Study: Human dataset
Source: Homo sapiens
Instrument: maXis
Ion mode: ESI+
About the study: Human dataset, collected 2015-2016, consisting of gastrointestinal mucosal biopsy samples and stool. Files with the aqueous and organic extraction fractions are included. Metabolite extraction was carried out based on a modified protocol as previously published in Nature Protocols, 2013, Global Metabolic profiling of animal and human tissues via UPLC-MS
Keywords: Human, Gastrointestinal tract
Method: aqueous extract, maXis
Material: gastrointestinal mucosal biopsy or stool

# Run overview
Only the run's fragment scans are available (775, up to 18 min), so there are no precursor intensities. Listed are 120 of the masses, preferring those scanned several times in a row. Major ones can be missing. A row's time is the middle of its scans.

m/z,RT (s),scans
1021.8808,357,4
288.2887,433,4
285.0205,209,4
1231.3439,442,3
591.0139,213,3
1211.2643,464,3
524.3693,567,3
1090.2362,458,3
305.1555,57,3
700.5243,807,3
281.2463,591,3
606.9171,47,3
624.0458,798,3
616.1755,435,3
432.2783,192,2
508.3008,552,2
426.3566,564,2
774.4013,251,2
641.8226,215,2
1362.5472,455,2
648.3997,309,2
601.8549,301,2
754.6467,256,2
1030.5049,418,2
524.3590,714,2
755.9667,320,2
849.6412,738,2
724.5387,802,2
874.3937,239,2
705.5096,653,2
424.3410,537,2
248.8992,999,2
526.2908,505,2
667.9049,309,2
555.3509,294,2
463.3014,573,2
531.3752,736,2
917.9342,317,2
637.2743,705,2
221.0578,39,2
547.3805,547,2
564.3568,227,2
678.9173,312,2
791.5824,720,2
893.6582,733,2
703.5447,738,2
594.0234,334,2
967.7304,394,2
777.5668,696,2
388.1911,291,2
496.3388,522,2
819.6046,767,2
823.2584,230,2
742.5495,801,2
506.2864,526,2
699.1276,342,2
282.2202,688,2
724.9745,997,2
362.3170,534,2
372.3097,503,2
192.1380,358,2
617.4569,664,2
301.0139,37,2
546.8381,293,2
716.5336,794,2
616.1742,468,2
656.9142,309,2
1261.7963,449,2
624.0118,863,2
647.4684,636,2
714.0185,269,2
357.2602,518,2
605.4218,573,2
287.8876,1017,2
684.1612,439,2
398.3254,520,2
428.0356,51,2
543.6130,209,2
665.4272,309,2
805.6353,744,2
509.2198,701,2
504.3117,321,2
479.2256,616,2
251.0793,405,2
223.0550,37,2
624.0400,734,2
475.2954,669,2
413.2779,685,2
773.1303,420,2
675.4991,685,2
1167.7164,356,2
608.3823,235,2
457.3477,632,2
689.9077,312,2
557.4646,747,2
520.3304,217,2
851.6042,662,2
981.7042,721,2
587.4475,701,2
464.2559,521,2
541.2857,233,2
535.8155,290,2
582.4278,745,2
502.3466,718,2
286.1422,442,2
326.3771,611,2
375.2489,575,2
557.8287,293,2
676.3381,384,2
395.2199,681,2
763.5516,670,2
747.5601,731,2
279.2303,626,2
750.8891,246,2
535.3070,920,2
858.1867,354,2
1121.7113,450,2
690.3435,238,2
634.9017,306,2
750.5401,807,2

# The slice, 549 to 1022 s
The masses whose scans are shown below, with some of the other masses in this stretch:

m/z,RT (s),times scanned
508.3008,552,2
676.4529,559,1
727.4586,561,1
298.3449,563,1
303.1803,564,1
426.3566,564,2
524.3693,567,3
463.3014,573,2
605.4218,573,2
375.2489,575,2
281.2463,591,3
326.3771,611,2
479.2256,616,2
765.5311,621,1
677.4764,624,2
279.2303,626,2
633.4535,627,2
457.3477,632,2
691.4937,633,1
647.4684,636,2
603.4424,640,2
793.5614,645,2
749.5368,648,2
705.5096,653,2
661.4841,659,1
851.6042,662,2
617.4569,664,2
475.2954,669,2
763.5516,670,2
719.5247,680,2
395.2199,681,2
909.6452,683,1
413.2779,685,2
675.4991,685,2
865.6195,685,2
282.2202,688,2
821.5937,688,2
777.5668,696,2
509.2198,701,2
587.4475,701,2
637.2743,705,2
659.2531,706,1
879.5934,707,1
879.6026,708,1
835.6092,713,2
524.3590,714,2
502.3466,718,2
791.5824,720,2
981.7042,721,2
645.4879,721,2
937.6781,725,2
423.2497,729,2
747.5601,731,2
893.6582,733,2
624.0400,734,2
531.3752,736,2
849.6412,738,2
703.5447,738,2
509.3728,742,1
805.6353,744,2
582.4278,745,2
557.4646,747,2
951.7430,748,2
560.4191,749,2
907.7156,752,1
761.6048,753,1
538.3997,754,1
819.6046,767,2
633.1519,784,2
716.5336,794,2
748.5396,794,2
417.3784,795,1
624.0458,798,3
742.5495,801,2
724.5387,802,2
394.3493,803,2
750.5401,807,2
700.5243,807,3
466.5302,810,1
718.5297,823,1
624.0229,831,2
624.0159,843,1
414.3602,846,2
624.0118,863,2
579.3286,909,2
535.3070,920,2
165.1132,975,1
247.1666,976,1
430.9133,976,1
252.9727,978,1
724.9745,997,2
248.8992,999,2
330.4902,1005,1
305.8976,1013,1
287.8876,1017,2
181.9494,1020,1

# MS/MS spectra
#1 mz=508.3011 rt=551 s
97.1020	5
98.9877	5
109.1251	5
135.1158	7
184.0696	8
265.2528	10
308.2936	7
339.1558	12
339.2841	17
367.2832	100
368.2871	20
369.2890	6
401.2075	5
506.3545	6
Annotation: Ion formula probably C24H47NO8P+. Confidence 0.87. Class: Glycerophospholipids.
Peaks:
97.1020 C7H13+
135.1158 C10H15+
265.2528 C18H33O+
308.2936 C20H38NO+
339.1558 C14H28O7P+
367.2832 C22H39O4+

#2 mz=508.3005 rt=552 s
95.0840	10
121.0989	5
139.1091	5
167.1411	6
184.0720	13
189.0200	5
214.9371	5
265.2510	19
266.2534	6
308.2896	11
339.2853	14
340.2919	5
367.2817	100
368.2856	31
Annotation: Ion formula C24H47NO8P+; adduct and structure open. Confidence 0.91. Class: Glycerophospholipids.
Peaks:
95.0840 C7H11+
184.0720 C5H15NO4P+
265.2510 C18H33O+
367.2817 C22H39O4+

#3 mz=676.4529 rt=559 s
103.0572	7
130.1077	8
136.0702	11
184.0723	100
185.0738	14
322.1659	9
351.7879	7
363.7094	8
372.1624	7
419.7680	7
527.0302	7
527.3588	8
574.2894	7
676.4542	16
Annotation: Ion formula probably C35H67NO9P+. Confidence 0.74. Class: Glycerophospholipids.
Peaks:
184.0723 C5H15NO4P+
322.1659 C17H24NO5+
676.4542 C35H67NO9P+ precursor

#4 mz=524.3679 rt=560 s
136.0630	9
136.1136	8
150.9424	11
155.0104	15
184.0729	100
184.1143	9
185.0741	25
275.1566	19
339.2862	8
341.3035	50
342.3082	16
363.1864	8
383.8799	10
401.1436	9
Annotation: Ion formula probably C26H55NO7P+. Confidence 0.84. Class: Glycerophospholipids.
Peaks:
150.9424 C2O6P+
155.0104 C3H8O5P+
184.0729 C5H15NO4P+
339.2862 C21H39O3+
341.3035 C21H41O3+

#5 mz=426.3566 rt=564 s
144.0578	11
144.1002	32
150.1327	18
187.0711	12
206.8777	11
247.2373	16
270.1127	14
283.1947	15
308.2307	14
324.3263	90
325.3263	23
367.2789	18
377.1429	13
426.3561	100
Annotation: Ion formula probably C25H48NO4+.

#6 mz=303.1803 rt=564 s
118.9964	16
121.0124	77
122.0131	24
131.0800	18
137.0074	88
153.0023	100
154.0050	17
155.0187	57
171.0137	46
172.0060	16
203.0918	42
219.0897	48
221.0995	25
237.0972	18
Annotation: Small ions: 131.0800 C5H11N2O2+.

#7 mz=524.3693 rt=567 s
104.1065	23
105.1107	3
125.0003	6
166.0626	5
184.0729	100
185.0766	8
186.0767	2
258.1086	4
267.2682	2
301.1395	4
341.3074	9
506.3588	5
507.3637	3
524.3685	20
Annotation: Fragments are those of a lysophosphatidylcholine. Mass fits LPC 18:0, C26H54NO7P, as [M+H]+.
Peaks:
104.1065 C5H14NO+
125.0003 C2H6O4P+
166.0626 C5H13NO3P+
184.0729 C5H15NO4P+
258.1086 C8H21NO6P+
506.3588 C26H53NO6P+ (loss of H2O)
524.3685 C26H55NO7P+ precursor

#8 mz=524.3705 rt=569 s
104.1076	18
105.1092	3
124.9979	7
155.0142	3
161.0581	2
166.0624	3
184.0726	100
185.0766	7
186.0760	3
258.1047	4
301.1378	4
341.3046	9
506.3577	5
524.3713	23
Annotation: Fragments are those of a lysophosphatidylcholine. Mass fits LPC 18:0, C26H54NO7P, as [M+H]+.
Peaks:
104.1076 C5H14NO+
184.0726 C5H15NO4P+
301.1378 C11H26O7P+
341.3046 C21H41O3+
506.3577 C26H53NO6P+ (loss of H2O)
524.3713 C26H55NO7P+ precursor

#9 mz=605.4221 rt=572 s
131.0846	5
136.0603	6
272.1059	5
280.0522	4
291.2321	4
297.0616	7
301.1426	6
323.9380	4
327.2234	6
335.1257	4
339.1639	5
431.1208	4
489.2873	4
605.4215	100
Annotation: Ion formula probably C30H62NaO10+. This scan alone may not settle the call.

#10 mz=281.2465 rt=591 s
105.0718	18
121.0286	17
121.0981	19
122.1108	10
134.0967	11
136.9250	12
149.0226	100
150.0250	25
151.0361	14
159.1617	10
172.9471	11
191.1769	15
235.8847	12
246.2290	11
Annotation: Ion formula probably C18H33O2+. This scan alone may not settle the call. Much of the strong signal is not assigned to this ion.

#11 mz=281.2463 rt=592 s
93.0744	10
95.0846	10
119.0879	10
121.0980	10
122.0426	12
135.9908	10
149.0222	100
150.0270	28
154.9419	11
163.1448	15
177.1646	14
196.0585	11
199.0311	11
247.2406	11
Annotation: Ion formula probably C18H33O2+. Much of the strong signal is not assigned to this ion.

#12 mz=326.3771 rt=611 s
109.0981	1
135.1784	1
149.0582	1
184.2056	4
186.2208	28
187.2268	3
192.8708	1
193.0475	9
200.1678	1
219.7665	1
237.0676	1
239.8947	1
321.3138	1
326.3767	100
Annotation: [M]+ of C22H48N; a weak lead is Didecyl-dimethylammonium, CCCCCCCCCC[N+](C)(C)CCCCCCCCCC or something close to it. Confidence 0.56. Class: Organonitrogen compounds.
Peaks:
184.2056 C12H26N+
186.2208 C12H28N+
326.3767 C22H48N+ precursor

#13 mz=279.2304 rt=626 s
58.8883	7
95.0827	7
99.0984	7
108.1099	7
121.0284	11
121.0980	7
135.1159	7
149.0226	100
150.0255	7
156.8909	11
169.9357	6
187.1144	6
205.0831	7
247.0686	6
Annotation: Ion formula probably C18H31O2+. This scan alone may not settle the call. Much of the strong signal is not assigned to this ion.

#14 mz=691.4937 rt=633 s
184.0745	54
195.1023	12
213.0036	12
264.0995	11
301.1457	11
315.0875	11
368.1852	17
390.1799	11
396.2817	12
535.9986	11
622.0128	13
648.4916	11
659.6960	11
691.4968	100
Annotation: Neutral losses: HNCO to 648.4916.

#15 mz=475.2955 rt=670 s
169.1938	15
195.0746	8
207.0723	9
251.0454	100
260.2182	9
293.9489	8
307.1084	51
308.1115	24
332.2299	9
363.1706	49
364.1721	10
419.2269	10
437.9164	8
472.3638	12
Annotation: Ion formula probably C28H44O4P+. Confidence 0.77. Class: Organic phosphoric acids and derivatives.
Peaks:
169.1938 C12H25+
251.0454 C12H12O4P+
307.1084 C16H20O4P+
363.1706 C20H28O4P+
Structure candidates for C28H43O4P [M+H]+, most likely first:
CC(C)(C)CC(C)(C)c1ccc(OP(=O)(O)Oc2ccc(C(C)(C)CC(C)(C)C)cc2)cc1: 0.32
bis(4-tert-butylphenyl) 2-ethylhexyl phosphate, CCCCC(CC)COP(=O)(Oc1ccc(C(C)(C)C)cc1)Oc1ccc(C(C)(C)C)cc1: 0.16
bis(2,4-ditert-butylphenyl) hydrogen phosphate, CC(C)(C)c1ccc(OP(=O)(O)Oc2ccc(C(C)(C)C)cc2C(C)(C)C)c(C(C)(C)C)c1: 0.10
bis(4-octylphenyl) hydrogen phosphate, CCCCCCCCc1ccc(OP(=O)(O)Oc2ccc(CCCCCCCC)cc2)cc1: 0.07
other: 0.35

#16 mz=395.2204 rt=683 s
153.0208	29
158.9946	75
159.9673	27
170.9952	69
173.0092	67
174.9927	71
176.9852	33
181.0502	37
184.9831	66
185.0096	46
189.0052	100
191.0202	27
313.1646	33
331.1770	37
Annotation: Reads as metal adduct ion. This scan alone may not settle the call. Confidence 0.62.

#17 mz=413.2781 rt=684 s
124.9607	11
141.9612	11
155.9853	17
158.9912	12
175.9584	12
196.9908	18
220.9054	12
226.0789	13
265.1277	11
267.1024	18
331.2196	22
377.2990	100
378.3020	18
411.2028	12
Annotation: Neutral losses: HCl to 377.2990.

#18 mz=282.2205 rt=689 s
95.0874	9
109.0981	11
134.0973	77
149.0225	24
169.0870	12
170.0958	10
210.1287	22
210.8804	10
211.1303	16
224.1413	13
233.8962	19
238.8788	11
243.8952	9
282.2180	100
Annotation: Small ions: 170.0958 C12H12N+, 134.0973 C9H12N+.

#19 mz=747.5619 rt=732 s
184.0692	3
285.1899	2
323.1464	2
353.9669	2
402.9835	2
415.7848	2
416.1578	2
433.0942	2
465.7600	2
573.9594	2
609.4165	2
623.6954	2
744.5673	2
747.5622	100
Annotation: Ion formula probably C40H80N2O8P+. This scan alone may not settle the call.

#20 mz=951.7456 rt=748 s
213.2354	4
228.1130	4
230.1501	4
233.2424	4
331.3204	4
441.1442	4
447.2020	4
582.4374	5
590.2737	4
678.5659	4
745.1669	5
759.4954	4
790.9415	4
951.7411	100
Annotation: Ion formula probably C55H104N2O8P+. This scan alone may not settle the call.

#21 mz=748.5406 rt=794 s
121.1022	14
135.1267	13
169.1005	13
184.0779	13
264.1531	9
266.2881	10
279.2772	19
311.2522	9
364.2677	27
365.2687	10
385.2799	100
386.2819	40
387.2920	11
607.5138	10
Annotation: Ion formula probably C40H79NO9P+. This scan alone may not settle the call. Confidence 0.72.
Peaks:
169.1005 C13H13+
364.2677 C18H38NO6+

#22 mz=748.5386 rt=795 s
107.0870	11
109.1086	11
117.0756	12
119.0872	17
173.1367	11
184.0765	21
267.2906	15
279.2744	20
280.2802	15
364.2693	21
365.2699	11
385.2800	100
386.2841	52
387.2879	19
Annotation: Ion formula probably C36H78NO14+. The call may need more than this one scan. Confidence 0.52.
Peaks:
184.0765 C12H10NO+
364.2693 C18H38NO6+
386.2841 C28H36N+

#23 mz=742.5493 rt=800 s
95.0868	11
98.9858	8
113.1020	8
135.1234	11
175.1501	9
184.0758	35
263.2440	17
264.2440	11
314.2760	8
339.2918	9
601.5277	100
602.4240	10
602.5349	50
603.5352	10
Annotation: Neutral losses: C2H8NO4P to 601.5277.

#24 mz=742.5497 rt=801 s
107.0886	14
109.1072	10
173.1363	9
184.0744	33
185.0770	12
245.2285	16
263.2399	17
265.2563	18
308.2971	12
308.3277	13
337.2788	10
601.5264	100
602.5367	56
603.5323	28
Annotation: Neutral losses: C2H8NO4P to 601.5264.

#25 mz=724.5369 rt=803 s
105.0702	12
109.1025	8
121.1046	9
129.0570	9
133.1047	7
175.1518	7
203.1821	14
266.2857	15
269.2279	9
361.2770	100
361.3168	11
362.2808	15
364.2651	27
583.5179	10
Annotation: Small ions: 105.0702 C8H9+.

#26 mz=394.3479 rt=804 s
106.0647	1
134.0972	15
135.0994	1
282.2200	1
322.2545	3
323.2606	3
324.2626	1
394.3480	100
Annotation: [M+H]+ of C28H43N; best candidate, uncertain: DODPA, CC(C)(C)CC(C)(C)c1ccc(Nc2ccc(C(C)(C)CC(C)(C)C)cc2)cc1. Confidence 0.57. Class: Benzene and substituted derivatives.
Peaks:
134.0972 C9H12N+
322.2545 C23H32N+ (loss of C5H12)
394.3480 C28H44N+ precursor
Structure candidates for C28H43N [M+H]+, most likely first:
DODPA, CC(C)(C)CC(C)(C)c1ccc(Nc2ccc(C(C)(C)CC(C)(C)C)cc2)cc1: 0.57
CCCCCC(C)(C)c1ccc(Nc2ccc(C(C)(C)CCCCC)cc2)cc1: 0.12
CCC(C)(C)C(C)(C)c1ccc(Nc2ccc(C(C)(C)C(C)(C)CC)cc2)cc1: 0.04
other: 0.27

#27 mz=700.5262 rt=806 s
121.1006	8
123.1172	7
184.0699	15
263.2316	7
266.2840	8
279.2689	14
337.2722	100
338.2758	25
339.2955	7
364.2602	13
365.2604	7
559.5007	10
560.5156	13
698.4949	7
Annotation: Ion formula C39H75NO7P+; adduct and structure open. Confidence 1.00. Class: Glycerophospholipids.
Peaks:
121.1006 C9H13+
123.1172 C9H15+
266.2840 C18H36N+
279.2689 C19H35O+
337.2722 C21H37O3+
560.5156 C33H71NO3P+

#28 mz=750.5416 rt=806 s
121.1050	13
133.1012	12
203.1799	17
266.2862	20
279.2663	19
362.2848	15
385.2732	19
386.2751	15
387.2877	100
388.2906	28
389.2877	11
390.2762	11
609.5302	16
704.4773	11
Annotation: Tentatively the lipid PE O-38:6 (C43H76NO7P, [M+H]+). Confidence 0.62.
Peaks:
133.1012 C10H13+
203.1799 C15H23+
279.2663 C19H35O+
362.2848 C26H36N+
387.2877 C25H39O3+

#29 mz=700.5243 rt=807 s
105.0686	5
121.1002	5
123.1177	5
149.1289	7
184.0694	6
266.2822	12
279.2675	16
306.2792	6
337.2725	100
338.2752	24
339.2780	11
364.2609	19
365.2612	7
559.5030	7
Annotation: Ion formula C39H75NO7P+; adduct and structure open. Confidence 0.98. Class: Glycerophospholipids.
Peaks:
105.0686 C8H9+
121.1002 C9H13+
123.1177 C9H15+
266.2822 C18H36N+
279.2675 C19H35O+
306.2792 C20H36NO+
337.2725 C21H37O3+
559.5030 C37H67O3+

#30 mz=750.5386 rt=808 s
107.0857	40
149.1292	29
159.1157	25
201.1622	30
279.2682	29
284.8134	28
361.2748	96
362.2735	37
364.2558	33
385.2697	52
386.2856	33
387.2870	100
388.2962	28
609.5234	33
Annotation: Ion formula probably C43H77NO7P+. Confidence 0.82. Class: Glycerophospholipids.
Peaks:
107.0857 C8H11+
159.1157 C12H15+
201.1622 C15H21+
279.2682 C19H35O+
386.2856 C28H36N+
387.2870 C25H39O3+
609.5234 C41H69O3+

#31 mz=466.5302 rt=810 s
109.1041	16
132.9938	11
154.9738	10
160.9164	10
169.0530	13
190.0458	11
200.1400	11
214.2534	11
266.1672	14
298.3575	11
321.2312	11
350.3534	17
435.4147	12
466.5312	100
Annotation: Ion formula probably C32H68N+. This scan alone may not settle the call. Much of the strong signal is not assigned to this ion.

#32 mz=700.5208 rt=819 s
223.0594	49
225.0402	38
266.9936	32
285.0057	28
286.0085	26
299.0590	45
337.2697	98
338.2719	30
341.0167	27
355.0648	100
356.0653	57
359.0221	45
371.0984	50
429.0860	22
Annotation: Ion formula probably C39H75NO7P+. This scan alone may not settle the call.

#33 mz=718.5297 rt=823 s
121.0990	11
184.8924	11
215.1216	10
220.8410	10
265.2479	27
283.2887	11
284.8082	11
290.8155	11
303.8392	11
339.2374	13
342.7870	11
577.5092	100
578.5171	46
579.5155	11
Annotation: Ion formula probably C39H77NO8P+. This scan alone may not settle the call. Confidence 0.76.

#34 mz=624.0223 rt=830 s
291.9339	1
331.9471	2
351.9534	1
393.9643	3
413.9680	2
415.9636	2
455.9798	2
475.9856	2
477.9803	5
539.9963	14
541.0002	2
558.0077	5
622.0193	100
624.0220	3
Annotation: Reads as inorganic or metal-containing ion. This scan alone may not settle the call. Confidence 0.76.

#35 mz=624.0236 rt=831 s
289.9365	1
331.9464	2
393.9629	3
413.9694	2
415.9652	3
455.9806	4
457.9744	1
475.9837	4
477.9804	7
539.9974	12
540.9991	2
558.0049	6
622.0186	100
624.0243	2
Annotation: Reads as inorganic or metal-containing ion. This scan alone may not settle the call. Confidence 0.75.

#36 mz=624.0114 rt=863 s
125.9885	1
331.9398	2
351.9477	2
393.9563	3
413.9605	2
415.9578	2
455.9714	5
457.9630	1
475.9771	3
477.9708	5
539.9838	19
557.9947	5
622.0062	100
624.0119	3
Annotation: Reads as inorganic or metal-containing ion. Confidence 0.80.

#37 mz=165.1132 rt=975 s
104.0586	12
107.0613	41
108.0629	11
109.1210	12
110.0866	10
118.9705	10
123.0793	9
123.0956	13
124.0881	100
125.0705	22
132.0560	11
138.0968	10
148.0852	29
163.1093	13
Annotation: Ion formula probably C8H13N4+.

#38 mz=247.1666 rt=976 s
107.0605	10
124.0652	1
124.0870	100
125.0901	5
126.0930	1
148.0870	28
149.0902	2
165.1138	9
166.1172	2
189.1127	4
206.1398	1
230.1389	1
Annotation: Ion formula probably C12H19N6+. Confidence 0.74.
Peaks:
107.0605 C6H7N2+
124.0870 C6H10N3+
148.0870 C8H10N3+ (loss of C4H9N3)
165.1138 C8H13N4+ (loss of C4H6N2)
189.1127 C10H13N4+ (loss of C2H6N2)

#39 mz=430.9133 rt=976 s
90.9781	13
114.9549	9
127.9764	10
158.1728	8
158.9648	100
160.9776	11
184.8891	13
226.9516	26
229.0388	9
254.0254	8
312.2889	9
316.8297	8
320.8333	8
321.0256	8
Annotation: Reads as salt cluster ion. This scan alone may not settle the call. Confidence 0.76.

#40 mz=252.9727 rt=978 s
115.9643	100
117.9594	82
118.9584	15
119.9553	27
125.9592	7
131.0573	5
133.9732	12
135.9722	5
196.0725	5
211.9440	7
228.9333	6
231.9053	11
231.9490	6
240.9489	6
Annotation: Reads as inorganic or metal-containing ion. Confidence 0.80.

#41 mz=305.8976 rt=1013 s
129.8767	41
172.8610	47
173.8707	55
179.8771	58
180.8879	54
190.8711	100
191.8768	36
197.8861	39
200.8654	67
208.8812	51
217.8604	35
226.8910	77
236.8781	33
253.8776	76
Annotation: Reads as inorganic or metal-containing ion. Confidence 0.80.

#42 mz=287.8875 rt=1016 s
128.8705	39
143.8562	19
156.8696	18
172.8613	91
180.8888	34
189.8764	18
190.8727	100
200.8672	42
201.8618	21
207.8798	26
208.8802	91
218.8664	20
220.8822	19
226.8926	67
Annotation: Reads as inorganic or metal-containing ion. Confidence 0.80.

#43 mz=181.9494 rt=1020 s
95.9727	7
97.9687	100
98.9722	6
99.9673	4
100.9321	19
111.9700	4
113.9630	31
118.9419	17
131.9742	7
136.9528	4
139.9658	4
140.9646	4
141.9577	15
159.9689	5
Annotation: Reads as inorganic or metal-containing ion. Confidence 0.80.

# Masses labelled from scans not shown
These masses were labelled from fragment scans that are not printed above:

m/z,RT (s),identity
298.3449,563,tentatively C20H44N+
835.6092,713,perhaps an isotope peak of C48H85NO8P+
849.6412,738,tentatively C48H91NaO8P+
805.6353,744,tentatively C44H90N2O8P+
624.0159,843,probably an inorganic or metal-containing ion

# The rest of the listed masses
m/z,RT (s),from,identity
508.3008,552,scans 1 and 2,tentatively C24H47NO8P+
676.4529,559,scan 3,tentatively C35H67NO9P+
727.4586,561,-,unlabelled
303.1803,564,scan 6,unlabelled
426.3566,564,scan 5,tentatively C25H48NO4+
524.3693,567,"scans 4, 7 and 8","LPC 18:0, C26H54NO7P [M+H]+"
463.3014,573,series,"probably an ethoxylated polymer, in a series 44.026 Da apart in neutral mass"
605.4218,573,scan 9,tentatively C30H62NaO10+
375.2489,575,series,"probably an ethoxylated polymer, in a series 44.026 Da apart in neutral mass"
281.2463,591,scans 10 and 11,tentatively C18H33O2+ (the spectrum may be mixed)
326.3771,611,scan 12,"tentatively Didecyl-dimethylammonium or an isomer, C22H48N [M]+, usually a lab contaminant"
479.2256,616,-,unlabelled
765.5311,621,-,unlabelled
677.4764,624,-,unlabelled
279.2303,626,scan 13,tentatively C18H31O2+ (the spectrum may be mixed)
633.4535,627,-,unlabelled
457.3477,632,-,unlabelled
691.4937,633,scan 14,unlabelled
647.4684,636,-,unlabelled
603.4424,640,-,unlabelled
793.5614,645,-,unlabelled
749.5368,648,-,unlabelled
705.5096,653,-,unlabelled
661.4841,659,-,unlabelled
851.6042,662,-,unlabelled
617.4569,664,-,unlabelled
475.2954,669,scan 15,tentatively C28H44O4P+
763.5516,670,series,"probably an ethoxylated polymer, in a series 44.026 Da apart in neutral mass"
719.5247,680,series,"probably an ethoxylated polymer, in a series 44.026 Da apart in neutral mass"
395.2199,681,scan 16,probably a metal adduct ion
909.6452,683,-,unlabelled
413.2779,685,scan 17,unlabelled
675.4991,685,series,"probably an ethoxylated polymer, in a series 44.026 Da apart in neutral mass"
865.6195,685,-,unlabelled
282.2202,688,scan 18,unlabelled
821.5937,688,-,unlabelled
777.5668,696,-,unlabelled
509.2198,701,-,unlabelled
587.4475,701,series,"probably an ethoxylated polymer, in a series 44.026 Da apart in neutral mass"
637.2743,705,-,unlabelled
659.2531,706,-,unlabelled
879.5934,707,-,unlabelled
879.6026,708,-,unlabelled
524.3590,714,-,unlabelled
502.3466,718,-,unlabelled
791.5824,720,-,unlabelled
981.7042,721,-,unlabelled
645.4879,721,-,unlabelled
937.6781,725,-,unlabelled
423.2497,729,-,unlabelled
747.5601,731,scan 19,tentatively C40H80N2O8P+
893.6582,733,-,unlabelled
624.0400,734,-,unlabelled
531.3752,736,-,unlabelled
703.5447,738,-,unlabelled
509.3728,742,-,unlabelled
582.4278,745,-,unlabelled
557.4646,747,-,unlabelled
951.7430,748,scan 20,tentatively C55H104N2O8P+
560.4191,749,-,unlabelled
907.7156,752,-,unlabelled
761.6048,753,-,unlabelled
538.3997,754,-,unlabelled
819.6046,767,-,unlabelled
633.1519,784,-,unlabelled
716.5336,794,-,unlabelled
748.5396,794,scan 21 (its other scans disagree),tentatively C40H79NO9P+
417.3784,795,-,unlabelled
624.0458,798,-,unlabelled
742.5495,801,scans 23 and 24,unlabelled
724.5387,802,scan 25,unlabelled
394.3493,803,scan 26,"tentatively DODPA, C28H43N [M+H]+, usually a lab contaminant"
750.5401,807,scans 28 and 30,"tentatively PE O-38:6, C43H76NO7P [M+H]+"
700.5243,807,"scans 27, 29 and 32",C39H75NO7P+
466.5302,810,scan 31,tentatively C32H68N+ (the spectrum may be mixed)
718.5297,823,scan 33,tentatively C39H77NO8P+
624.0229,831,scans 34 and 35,probably an inorganic or metal-containing ion
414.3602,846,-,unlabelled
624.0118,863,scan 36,probably an inorganic or metal-containing ion
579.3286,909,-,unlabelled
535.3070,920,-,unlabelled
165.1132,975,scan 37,tentatively C8H13N4+
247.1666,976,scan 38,tentatively C12H19N6+
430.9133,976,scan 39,probably a salt cluster ion
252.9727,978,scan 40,probably an inorganic or metal-containing ion
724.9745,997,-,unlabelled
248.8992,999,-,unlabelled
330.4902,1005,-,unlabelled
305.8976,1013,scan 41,probably an inorganic or metal-containing ion
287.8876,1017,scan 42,probably an inorganic or metal-containing ion
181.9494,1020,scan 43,probably an inorganic or metal-containing ion